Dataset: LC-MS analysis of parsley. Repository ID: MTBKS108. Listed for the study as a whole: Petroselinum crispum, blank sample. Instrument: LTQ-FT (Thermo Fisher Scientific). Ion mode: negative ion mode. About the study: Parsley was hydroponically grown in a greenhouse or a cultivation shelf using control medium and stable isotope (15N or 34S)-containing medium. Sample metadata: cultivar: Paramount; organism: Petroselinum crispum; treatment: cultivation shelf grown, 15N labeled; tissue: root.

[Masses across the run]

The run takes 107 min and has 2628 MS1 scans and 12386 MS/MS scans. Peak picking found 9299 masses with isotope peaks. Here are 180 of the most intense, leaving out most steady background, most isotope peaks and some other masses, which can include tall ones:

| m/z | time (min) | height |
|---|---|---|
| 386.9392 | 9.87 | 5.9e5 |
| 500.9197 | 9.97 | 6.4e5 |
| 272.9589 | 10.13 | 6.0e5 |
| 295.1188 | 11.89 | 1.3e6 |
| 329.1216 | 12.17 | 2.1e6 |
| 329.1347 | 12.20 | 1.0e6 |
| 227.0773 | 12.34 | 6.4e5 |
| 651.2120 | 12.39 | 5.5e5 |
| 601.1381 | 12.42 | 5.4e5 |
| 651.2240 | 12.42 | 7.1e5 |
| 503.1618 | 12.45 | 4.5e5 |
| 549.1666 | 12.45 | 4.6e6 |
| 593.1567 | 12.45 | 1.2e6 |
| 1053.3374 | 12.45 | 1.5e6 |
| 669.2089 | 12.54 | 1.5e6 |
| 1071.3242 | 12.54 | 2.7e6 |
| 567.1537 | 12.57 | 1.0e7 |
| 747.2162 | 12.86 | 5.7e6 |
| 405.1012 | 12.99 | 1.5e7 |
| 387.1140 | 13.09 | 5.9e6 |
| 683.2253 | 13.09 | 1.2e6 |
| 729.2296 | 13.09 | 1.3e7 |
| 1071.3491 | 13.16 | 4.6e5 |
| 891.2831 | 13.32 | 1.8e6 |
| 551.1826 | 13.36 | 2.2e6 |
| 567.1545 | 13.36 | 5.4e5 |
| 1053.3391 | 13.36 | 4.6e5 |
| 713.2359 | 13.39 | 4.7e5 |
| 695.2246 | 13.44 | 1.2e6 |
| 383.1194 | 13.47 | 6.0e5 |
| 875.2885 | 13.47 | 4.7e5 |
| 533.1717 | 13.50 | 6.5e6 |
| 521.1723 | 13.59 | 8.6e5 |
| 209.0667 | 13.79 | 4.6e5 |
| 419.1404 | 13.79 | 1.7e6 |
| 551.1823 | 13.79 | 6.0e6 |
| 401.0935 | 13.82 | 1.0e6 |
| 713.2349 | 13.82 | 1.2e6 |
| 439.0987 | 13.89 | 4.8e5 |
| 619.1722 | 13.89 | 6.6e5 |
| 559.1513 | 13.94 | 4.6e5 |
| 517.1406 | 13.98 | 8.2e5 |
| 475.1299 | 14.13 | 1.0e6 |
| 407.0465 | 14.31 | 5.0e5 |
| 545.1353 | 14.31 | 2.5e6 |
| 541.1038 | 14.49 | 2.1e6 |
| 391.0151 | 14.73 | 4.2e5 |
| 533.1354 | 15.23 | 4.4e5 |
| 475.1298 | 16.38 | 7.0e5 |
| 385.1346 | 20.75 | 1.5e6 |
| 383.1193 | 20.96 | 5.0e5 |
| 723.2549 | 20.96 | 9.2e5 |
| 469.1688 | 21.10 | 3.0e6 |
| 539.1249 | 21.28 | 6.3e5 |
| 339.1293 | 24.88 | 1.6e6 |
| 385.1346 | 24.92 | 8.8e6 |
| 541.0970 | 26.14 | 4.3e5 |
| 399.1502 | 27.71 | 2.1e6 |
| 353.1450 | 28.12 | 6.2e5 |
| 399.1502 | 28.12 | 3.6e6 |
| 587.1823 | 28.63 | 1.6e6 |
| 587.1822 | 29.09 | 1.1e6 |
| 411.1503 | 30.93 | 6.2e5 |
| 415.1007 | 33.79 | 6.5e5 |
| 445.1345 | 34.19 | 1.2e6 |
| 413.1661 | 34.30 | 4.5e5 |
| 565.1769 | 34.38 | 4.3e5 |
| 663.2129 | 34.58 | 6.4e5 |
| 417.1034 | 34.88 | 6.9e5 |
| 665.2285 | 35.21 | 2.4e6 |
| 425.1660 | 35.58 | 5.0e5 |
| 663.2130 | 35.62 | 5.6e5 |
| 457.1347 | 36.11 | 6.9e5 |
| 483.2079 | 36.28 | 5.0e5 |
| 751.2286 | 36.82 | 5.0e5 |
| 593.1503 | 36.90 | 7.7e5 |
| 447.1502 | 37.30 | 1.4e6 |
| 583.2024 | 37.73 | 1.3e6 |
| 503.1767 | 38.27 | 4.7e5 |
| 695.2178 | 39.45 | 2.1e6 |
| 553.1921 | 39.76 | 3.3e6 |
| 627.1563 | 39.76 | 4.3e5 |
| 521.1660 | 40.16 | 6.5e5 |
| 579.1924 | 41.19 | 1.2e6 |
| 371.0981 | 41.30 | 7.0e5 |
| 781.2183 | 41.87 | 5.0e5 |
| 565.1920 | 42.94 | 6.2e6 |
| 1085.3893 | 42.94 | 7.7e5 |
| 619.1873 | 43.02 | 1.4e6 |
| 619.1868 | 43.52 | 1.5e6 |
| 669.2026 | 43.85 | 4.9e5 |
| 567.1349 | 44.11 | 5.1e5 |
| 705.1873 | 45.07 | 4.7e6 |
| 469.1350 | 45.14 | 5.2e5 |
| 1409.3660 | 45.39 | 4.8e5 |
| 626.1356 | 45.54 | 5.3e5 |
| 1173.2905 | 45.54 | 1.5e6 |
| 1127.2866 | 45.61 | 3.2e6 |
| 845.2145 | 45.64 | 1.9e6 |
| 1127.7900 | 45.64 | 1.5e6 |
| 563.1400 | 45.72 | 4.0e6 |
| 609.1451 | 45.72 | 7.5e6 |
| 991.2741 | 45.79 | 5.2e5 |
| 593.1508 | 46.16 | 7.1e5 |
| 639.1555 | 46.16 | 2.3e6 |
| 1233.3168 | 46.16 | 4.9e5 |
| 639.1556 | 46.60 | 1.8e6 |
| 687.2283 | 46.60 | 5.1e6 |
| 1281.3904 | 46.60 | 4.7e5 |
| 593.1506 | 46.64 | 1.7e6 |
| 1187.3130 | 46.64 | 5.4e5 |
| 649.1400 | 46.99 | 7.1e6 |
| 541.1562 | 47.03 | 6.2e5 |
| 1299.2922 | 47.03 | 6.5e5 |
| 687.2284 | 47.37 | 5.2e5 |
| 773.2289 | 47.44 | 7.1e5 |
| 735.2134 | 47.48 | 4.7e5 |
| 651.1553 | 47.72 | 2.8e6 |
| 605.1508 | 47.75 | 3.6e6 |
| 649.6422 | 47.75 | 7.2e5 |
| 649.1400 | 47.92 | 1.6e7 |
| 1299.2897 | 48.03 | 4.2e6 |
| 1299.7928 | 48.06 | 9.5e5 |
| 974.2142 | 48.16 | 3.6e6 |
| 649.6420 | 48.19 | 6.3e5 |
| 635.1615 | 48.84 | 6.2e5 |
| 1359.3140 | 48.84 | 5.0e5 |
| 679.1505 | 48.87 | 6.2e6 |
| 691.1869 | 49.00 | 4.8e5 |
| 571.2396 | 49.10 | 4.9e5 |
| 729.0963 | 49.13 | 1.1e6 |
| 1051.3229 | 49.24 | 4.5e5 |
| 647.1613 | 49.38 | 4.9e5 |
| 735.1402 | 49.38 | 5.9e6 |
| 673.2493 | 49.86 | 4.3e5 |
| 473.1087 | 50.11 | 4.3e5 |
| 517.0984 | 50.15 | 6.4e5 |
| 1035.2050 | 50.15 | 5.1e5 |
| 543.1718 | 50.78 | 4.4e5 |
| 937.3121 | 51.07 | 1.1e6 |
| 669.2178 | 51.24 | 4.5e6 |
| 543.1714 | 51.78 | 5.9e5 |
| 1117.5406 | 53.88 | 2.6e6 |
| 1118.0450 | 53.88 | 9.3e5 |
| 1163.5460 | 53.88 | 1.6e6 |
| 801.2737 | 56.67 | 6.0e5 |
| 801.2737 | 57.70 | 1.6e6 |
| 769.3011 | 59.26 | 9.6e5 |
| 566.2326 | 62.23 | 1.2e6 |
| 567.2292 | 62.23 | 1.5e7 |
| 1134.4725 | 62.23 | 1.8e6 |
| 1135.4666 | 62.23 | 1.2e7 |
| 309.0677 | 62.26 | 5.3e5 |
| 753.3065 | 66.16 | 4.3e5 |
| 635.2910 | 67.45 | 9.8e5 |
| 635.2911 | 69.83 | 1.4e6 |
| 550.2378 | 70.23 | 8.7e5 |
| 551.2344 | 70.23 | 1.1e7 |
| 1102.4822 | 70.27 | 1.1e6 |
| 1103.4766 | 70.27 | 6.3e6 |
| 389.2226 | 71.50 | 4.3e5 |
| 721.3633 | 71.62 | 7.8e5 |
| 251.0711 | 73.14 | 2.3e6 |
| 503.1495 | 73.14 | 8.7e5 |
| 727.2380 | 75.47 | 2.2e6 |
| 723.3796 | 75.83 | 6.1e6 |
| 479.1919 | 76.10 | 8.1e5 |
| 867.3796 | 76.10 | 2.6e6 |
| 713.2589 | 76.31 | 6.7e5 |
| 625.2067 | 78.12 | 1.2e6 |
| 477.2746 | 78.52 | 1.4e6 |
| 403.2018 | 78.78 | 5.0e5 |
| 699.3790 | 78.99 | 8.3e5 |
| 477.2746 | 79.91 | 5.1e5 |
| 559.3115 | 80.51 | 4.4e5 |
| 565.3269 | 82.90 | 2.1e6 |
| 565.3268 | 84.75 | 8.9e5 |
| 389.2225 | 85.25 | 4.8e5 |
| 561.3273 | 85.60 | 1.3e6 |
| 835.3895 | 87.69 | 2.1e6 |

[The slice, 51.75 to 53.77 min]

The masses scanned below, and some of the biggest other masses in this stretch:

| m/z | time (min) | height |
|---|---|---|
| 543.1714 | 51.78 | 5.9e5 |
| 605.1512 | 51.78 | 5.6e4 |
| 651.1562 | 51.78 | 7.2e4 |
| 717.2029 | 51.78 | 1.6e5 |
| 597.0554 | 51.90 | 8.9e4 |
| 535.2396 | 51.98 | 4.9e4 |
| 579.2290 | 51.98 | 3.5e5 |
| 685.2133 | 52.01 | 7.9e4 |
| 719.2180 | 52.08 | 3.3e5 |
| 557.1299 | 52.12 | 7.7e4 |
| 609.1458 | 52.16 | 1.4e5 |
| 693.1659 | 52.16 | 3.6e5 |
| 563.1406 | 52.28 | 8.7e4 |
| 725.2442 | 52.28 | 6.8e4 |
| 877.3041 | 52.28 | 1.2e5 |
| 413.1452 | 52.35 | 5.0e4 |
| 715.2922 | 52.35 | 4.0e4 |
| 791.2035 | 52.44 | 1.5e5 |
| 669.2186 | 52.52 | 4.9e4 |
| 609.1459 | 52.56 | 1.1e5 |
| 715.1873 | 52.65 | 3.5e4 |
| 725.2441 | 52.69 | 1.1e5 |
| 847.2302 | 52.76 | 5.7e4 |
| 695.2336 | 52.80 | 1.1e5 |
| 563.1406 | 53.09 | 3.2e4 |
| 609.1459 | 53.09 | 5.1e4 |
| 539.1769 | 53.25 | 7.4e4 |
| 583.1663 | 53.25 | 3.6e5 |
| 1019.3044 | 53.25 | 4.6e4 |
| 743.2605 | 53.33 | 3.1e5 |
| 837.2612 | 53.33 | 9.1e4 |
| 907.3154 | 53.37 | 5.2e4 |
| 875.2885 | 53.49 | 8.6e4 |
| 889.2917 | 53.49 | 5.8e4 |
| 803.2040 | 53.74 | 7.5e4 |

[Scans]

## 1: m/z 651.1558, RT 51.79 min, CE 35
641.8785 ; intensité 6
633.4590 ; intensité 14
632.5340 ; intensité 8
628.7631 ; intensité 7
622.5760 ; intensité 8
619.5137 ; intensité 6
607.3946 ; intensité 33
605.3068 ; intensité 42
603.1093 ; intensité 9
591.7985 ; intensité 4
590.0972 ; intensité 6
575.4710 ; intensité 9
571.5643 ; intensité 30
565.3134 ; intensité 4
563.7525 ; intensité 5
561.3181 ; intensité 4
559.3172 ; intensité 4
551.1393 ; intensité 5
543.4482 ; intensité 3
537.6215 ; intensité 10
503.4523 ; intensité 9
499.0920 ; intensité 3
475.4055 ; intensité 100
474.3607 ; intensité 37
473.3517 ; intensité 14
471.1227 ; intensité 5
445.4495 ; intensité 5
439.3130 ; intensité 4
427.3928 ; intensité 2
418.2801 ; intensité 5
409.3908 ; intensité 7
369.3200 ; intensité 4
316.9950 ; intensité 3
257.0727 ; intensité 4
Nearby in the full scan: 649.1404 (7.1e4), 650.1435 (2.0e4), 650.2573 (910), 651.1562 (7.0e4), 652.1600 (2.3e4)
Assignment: Tentative composition C29H31O17-. Much of the strong signal is not assigned to this ion.

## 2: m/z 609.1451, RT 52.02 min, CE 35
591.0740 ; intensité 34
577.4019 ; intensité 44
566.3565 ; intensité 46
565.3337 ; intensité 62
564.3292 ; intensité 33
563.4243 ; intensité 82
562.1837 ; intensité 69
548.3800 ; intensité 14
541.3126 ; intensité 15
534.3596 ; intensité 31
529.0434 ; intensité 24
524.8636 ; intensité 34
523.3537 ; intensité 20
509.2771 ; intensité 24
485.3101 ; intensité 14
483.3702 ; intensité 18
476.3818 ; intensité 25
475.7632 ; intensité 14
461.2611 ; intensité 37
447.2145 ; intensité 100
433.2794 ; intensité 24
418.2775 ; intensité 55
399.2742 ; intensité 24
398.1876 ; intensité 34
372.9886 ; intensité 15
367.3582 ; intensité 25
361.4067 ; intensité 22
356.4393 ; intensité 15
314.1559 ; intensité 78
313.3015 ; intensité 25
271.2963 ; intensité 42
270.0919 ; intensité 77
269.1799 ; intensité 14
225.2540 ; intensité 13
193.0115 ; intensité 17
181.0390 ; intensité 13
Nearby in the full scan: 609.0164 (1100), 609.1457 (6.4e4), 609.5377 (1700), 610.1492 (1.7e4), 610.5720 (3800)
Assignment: Tentative composition C27H29O16-. Much of the strong signal is not assigned to this ion.

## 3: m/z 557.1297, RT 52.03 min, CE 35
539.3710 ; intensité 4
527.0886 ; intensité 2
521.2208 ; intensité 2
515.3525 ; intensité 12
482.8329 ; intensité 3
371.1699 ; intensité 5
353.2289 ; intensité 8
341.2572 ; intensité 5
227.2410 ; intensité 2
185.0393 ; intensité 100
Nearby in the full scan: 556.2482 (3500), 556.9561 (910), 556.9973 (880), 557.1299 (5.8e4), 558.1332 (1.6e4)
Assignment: Tentative formulas, best first: C28H29O8S2-, score 0.09.

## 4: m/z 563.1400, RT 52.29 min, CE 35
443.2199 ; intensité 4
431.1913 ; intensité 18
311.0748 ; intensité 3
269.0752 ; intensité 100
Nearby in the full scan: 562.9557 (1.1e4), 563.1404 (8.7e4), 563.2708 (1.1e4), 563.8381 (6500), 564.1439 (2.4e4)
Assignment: Tentative composition C26H27O14-. This ion alone may not settle the call. Much of the strong signal is not assigned to this ion.

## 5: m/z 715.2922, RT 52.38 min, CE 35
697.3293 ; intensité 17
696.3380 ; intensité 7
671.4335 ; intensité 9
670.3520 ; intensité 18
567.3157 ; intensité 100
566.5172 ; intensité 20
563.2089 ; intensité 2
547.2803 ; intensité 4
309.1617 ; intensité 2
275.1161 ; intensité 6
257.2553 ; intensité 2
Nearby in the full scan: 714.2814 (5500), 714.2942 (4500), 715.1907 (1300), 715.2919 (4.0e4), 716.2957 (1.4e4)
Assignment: Tentative formulas, best first: C32H47N2O16-, score 0.09.

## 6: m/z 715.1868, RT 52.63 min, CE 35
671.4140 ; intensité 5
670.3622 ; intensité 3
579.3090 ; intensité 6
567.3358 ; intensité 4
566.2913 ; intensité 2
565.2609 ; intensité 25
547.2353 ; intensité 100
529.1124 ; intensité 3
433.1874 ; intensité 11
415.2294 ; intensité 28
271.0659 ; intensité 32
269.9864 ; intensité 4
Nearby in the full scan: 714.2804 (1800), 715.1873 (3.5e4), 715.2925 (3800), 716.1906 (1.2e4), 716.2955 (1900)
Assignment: Tentative formulas, best first: C38H37O10P2-, score 0.41; C26H41N2O17P2-, score 0.12.

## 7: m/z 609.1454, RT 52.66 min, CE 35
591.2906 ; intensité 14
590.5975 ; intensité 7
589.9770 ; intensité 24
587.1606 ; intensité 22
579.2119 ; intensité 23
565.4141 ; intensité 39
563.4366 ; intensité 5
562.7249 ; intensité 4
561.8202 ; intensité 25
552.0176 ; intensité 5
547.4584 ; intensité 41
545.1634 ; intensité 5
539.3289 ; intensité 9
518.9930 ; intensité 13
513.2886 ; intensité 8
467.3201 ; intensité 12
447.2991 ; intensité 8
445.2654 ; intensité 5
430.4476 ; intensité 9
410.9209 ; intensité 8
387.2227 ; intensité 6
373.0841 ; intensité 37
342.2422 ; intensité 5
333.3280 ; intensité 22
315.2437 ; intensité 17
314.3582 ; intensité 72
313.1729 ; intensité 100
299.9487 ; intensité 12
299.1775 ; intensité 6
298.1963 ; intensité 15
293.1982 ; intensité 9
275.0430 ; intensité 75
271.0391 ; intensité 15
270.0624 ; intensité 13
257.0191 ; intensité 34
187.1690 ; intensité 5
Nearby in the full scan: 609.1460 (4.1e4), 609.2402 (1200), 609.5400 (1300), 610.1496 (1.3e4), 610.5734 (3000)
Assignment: Tentative composition C27H29O16-. A better scan would help confirm this. Much of the strong signal is not assigned to this ion.

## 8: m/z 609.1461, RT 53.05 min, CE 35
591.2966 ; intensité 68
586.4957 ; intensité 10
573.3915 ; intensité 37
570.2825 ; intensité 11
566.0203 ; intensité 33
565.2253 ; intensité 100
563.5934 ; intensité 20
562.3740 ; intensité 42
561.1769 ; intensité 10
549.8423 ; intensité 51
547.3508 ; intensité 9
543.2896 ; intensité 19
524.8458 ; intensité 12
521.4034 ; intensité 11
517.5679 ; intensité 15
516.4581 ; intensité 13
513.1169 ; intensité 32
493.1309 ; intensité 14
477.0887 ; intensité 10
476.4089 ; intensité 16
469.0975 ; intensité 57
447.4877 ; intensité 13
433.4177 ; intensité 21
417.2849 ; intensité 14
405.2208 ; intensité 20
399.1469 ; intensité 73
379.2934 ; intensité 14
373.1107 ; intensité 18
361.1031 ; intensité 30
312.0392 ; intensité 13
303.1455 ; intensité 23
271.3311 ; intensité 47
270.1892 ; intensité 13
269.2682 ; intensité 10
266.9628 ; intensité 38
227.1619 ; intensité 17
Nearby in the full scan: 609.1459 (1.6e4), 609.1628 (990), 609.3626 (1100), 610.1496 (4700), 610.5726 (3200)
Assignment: Tentative composition C27H29O16-. Much of the strong signal is not assigned to this ion.

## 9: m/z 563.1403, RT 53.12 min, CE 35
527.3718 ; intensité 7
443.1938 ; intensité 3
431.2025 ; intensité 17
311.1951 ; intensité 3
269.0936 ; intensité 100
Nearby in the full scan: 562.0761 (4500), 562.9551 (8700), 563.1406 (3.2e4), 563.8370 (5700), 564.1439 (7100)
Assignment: Tentative composition C26H27O14-. This ion alone may not settle the call. Much of the strong signal is not assigned to this ion.

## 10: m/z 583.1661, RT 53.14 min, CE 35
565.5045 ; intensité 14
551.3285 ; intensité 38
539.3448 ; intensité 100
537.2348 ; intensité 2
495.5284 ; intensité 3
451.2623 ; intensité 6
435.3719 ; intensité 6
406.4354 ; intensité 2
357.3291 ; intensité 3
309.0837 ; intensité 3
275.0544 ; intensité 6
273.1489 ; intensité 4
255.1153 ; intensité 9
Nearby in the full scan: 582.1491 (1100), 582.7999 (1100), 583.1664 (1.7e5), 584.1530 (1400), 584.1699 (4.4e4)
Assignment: Tentative composition C26H31O15-. Much of the strong signal is not assigned to this ion.

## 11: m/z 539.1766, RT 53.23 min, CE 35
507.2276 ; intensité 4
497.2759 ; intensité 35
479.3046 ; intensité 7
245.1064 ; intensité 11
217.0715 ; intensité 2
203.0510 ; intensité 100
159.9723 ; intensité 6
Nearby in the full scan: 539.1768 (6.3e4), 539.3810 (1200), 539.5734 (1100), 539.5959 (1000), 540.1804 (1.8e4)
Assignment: Tentative composition C25H31O13-.

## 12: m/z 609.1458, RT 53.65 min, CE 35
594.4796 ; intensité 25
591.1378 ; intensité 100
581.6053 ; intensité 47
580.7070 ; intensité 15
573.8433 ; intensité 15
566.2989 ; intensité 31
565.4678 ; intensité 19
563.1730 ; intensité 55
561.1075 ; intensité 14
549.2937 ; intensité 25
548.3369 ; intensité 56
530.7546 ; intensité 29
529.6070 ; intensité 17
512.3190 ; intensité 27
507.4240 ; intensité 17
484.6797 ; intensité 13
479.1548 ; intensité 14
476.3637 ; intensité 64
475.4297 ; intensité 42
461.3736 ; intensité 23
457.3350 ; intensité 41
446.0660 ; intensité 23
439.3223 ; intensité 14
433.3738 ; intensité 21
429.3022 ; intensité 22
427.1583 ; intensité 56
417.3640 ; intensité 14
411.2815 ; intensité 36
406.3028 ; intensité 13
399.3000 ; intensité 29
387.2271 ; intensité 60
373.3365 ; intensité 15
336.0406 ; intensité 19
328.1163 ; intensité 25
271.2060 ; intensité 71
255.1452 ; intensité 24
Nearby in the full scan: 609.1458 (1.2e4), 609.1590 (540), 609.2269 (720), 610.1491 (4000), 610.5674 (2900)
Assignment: The ion is C27H29O16-. Much of the strong signal is not assigned to this ion.

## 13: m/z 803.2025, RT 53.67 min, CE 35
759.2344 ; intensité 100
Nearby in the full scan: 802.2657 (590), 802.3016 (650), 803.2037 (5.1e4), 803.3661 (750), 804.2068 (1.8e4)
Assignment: Tentative composition C37H39O20-. A better scan would help confirm this. Much of the strong signal is not assigned to this ion.

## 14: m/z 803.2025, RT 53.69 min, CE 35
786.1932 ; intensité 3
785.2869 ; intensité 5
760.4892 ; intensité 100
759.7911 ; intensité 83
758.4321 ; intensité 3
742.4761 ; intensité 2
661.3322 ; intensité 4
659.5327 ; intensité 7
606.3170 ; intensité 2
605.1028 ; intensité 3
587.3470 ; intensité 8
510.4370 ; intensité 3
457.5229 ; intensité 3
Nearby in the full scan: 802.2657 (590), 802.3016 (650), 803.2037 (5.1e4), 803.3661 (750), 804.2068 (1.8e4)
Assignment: Tentative composition C37H39O20-. A better scan would help confirm this. Much of the strong signal is not assigned to this ion.

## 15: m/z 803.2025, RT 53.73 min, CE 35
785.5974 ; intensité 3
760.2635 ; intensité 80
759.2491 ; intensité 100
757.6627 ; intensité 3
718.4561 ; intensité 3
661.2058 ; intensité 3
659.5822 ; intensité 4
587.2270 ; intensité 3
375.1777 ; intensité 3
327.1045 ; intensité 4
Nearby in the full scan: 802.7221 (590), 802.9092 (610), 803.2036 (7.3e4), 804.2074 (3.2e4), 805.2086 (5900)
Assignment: Tentative composition C37H39O20-. A better scan would help confirm this. Much of the strong signal is not assigned to this ion.

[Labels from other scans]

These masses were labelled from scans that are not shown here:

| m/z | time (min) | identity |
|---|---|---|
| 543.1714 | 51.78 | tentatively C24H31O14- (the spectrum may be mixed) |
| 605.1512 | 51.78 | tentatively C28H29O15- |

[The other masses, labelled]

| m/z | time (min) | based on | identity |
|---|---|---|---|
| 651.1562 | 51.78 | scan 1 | tentatively C29H31O17- (the spectrum may be mixed) |
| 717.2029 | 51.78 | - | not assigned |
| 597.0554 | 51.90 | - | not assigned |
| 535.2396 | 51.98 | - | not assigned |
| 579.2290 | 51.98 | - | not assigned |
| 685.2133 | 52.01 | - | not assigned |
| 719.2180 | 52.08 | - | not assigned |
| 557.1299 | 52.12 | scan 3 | not assigned |
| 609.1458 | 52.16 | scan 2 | tentatively C27H29O16- (the spectrum may be mixed) |
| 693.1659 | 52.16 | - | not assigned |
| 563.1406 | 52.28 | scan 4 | tentatively C26H27O14- (the spectrum may be mixed) |
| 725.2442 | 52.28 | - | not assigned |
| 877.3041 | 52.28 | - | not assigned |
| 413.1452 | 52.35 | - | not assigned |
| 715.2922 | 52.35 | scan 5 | not assigned |
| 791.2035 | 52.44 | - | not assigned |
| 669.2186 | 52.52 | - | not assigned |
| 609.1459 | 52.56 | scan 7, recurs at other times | tentatively C27H29O16- (the spectrum may be mixed) (perhaps background, or a peak's tail) |
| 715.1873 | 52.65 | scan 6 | not assigned |
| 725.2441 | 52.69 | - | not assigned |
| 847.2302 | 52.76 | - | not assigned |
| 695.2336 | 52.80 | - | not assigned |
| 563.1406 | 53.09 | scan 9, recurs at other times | tentatively C26H27O14- (the spectrum may be mixed) (perhaps background, or a peak's tail) |
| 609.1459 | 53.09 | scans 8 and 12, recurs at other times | tentatively C27H29O16- (the spectrum may be mixed) (perhaps background, or a peak's tail) |
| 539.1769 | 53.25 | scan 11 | tentatively C25H31O13- |
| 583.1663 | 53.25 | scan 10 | tentatively C26H31O15- (the spectrum may be mixed) |
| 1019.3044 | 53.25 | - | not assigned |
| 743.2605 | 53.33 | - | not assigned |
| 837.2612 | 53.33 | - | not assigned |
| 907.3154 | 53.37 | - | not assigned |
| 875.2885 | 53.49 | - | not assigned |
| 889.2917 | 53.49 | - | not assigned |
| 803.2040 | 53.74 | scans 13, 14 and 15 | tentatively C37H39O20- (the spectrum may be mixed) |